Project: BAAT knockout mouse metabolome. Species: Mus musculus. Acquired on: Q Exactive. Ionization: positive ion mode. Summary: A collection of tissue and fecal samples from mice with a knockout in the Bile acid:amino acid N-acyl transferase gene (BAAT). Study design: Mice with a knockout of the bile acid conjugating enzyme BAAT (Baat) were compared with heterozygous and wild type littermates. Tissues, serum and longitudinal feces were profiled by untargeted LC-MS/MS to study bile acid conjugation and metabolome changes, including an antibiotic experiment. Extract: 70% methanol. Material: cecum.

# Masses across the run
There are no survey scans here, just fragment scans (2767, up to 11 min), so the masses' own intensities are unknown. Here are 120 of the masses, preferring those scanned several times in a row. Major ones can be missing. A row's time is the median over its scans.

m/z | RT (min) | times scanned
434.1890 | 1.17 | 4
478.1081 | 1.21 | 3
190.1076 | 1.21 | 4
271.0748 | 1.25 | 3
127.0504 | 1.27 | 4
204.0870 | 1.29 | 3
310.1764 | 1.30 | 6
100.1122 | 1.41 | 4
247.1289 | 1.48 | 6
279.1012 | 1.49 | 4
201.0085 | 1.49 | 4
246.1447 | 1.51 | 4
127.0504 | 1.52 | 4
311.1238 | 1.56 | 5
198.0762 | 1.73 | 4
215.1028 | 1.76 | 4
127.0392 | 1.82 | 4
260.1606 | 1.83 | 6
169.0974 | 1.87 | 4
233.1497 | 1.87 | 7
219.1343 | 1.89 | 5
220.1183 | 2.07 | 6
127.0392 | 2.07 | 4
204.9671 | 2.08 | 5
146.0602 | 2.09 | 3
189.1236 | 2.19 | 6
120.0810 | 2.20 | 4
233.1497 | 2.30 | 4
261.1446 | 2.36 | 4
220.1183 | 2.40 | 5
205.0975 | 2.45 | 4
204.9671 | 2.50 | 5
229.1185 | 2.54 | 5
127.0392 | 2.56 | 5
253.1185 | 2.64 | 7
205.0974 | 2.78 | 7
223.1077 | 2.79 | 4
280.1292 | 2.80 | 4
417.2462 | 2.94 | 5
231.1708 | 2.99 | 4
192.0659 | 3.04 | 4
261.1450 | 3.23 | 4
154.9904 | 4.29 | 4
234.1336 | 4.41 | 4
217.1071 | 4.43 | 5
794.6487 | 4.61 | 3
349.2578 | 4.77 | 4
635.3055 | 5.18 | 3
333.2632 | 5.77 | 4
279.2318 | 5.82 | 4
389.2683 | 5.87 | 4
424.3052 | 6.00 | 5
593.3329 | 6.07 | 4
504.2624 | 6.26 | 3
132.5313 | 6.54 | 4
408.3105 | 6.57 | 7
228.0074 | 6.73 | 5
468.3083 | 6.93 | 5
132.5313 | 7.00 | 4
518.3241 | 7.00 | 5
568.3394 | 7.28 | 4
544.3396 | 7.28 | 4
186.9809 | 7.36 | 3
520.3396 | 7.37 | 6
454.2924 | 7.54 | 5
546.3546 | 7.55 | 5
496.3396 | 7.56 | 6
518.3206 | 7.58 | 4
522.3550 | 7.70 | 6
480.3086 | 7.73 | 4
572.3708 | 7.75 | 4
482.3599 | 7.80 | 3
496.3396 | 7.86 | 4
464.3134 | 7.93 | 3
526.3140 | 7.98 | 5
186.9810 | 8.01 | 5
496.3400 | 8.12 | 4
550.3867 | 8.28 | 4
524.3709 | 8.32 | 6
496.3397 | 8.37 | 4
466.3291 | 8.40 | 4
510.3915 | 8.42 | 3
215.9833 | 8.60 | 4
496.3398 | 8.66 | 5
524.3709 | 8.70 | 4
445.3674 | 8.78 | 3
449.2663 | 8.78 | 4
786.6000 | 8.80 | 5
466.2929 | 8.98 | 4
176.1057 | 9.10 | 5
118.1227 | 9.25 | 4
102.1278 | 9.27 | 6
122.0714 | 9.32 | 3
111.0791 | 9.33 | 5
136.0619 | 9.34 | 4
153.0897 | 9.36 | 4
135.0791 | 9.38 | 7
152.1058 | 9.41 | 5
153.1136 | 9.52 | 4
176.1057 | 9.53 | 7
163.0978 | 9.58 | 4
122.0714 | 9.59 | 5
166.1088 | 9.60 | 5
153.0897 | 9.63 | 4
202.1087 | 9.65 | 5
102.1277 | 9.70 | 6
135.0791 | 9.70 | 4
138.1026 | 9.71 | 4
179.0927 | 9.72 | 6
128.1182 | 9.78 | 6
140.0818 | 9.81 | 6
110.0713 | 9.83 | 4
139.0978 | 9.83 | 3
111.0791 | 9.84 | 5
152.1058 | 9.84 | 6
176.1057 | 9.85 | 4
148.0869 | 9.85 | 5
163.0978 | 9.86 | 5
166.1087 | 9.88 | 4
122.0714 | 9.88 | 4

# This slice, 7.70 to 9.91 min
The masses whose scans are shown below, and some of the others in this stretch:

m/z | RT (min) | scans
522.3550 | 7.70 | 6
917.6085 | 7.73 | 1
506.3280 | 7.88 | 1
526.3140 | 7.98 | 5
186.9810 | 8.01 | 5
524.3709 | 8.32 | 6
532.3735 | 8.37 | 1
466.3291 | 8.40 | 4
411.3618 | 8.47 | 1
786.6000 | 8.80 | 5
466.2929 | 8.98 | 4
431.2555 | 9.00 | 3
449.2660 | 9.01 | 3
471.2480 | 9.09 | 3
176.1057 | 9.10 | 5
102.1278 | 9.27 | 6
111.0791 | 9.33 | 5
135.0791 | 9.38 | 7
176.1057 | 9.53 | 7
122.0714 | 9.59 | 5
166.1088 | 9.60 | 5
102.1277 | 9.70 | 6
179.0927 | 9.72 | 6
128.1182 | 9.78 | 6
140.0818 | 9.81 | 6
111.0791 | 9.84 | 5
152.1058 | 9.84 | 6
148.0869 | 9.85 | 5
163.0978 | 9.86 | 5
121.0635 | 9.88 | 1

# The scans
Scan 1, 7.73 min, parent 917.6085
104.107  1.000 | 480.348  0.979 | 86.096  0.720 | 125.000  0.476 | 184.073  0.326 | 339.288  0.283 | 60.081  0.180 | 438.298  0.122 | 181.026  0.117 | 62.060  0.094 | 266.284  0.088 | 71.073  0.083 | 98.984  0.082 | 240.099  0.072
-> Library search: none. Formula: undetermined. Fragments with one fitting formula: 104.107 C5H14NO+, 86.096 C5H12N+, 62.060 C2H8NO+, 60.081 C3H10N+. Possible markers: 104.107 (choline).

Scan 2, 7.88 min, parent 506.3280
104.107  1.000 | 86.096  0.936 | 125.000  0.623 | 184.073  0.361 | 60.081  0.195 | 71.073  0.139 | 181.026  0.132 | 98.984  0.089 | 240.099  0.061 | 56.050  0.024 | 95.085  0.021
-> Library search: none. Formula: undetermined. Fragments with one fitting formula: 104.107 C5H14NO+, 86.096 C5H12N+, 60.081 C3H10N+. Possible markers: 104.107 (choline).

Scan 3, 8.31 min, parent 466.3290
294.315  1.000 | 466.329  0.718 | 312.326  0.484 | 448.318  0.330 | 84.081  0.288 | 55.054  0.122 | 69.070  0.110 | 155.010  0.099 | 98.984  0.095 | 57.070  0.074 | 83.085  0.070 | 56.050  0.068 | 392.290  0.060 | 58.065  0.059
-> Composition C23H49NO6P+; not identified further.
Annotated peaks:
55.054 C4H7+
56.050 C3H6N+
57.070 C4H9+
58.065 C3H8N+
69.070 C5H9+
83.085 C6H11+
84.081 C5H10N+
98.984 H4O4P+
155.010 C3H8O5P+
294.315 C20H40N+
312.326 C20H42NO+
448.318 C23H47NO5P+
466.329 C23H49NO6P+ precursor

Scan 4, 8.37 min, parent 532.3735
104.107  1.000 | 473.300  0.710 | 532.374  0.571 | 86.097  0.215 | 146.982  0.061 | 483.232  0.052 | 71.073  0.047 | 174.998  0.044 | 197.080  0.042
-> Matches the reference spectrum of LPC O-18:0: C26H56NO6P, ion [M+Na]+. The spectrum gives chain length, not branching or attachment site.
Annotated peaks:
86.097 C5H12N+
104.107 C5H14NO+
146.982 C2H5NaO4P+
473.300 C23H47NaO6P+
532.374 C26H56NNaO6P+ precursor

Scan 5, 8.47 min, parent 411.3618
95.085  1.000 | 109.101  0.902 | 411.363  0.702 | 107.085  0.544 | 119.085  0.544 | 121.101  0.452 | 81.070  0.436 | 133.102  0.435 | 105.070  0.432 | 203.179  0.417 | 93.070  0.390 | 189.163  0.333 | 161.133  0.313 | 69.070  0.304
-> Level 4: C29H47O+.
Annotated peaks:
69.070 C5H9+
81.070 C6H9+
93.070 C7H9+
95.085 C7H11+
105.070 C8H9+
107.085 C8H11+
109.101 C8H13+
119.085 C9H11+
121.101 C9H13+
133.102 C10H13+
161.133 C12H17+
189.163 C14H21+
203.179 C15H23+
411.363 C29H47O+ precursor

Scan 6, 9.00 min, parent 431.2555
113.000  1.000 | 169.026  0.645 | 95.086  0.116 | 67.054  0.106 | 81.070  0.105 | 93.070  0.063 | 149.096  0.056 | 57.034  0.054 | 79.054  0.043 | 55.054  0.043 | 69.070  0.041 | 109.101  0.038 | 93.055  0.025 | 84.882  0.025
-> Tentative composition C22H40O6P+. This ion alone may not settle the call.
Annotated peaks:
55.054 C4H7+
57.034 C3H5O+
67.054 C5H7+
69.070 C5H9+
79.054 C6H7+
81.070 C6H9+
93.070 C7H9+
95.086 C7H11+
113.000 CH6O4P+
149.096 C10H13O+
169.026 C4H10O5P+

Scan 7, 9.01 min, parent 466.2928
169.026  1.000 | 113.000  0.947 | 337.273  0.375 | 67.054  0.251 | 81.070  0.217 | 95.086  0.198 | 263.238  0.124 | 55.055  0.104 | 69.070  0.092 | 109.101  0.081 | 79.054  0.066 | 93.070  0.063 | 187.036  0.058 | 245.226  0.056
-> Tentatively CCCCCC=CCC=CCCCCCCCC(=O)OCC(O)COP(=O)(O)OC or a related isomer (C22H41O7P, [M+NH4]+).
Annotated peaks:
55.055 C4H7+
67.054 C5H7+
69.070 C5H9+
79.054 C6H7+
81.070 C6H9+
93.070 C7H9+
95.086 C7H11+
109.101 C8H13+
113.000 CH6O4P+
169.026 C4H10O5P+
187.036 C4H12O6P+
245.226 C18H29+
337.273 C21H37O3+

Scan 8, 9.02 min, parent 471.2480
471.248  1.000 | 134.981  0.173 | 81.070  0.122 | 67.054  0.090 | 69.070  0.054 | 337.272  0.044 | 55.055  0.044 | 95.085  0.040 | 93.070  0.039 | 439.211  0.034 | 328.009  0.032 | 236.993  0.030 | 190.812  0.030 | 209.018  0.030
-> Ion C22H41NaO7P+, likely [M+Na]+ of C22H41O7P; structure open.
Annotated peaks:
55.055 C4H7+
67.054 C5H7+
69.070 C5H9+
81.070 C6H9+
93.070 C7H9+
95.085 C7H11+
134.981 CH5NaO4P+
209.018 C4H11NaO6P+
337.272 C19H38NaO3+
471.248 C22H41NaO7P+ precursor
Ranked candidates for C22H41O7P [M+Na]+:
CCCCCC=CCC=CCCCCCCCC(=O)OCC(O)COP(=O)(O)OC 0.55
CCCCCC=CCC=CCCCCCCCC(=O)OC(CO)COP(=O)(O)OC (in silico) 0.04
none of these 0.41

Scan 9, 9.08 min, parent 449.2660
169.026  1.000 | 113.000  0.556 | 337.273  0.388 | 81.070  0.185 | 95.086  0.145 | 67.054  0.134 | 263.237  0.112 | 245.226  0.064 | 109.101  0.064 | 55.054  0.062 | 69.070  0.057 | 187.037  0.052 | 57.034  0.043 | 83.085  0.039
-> Appears at about the same time as scan 7, and the two masses fit one molecule, C22H41O7P, as [M+NH4]+ there and [M+H]+ here. Tentatively CCCCCC=CCC=CCCCCCCCC(=O)OCC(O)COP(=O)(O)OC or a related isomer (C22H41O7P, [M+H]+).
Annotated peaks:
55.054 C4H7+
57.034 C3H5O+
67.054 C5H7+
69.070 C5H9+
81.070 C6H9+
95.086 C7H11+
109.101 C8H13+
113.000 CH6O4P+
169.026 C4H10O5P+
187.037 C4H12O6P+
245.226 C18H29+
263.237 C18H31O+
337.273 C21H37O3+

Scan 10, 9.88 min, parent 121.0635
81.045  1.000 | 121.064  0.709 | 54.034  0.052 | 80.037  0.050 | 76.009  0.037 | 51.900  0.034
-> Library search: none. Formula: undetermined. Fragments with one fitting formula: 81.045 C4H5N2+, 54.034 C3H4N+.

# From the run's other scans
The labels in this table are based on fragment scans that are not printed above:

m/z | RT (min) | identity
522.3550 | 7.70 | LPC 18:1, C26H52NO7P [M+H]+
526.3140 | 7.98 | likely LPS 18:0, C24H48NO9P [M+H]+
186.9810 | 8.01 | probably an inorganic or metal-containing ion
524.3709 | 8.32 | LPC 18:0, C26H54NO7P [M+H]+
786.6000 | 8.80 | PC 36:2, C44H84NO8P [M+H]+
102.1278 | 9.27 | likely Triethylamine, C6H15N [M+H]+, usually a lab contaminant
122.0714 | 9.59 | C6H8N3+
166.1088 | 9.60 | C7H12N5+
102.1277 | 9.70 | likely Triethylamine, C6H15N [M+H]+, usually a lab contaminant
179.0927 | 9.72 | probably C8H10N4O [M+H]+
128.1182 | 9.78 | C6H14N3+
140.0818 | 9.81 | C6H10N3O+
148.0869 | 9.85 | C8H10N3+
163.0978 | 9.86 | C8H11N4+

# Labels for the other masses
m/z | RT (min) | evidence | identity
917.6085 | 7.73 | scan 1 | not assigned
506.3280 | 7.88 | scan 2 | not assigned
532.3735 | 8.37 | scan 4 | putatively LPC O-18:0, C26H56NO6P [M+Na]+
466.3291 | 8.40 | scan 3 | C23H49NO6P+
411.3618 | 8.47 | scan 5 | C29H47O+
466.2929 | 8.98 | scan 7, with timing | probably [M+NH4]+ of the molecule that gives 449.2660 (tentatively CCCCCC=CCC=CCCCCCCCC(=O)OCC(O)COP(=O)(O)OC or an isomer)
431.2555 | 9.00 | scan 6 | tentatively C22H40O6P+
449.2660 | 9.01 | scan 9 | tentatively CCCCCC=CCC=CCCCCCCCC(=O)OCC(O)COP(=O)(O)OC or an isomer, C22H41O7P [M+H]+
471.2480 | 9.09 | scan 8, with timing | probably [M+Na]+ of the molecule that gives 449.2660 (tentatively CCCCCC=CCC=CCCCCCCCC(=O)OCC(O)COP(=O)(O)OC or an isomer)
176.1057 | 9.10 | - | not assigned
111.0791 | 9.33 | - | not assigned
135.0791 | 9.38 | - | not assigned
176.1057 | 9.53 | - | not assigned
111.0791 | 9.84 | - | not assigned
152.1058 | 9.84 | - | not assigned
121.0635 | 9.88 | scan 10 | not assigned

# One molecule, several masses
- At 9.01 min, 3 masses probably come from one molecule, tentatively CCCCCC=CCC=CCCCCCCCC(=O)OCC(O)COP(=O)(O)OC or an isomer (C22H41O7P): 449.2660 [M+H]+, 471.2480 [M+Na]+ and 466.2929 [M+NH4]+.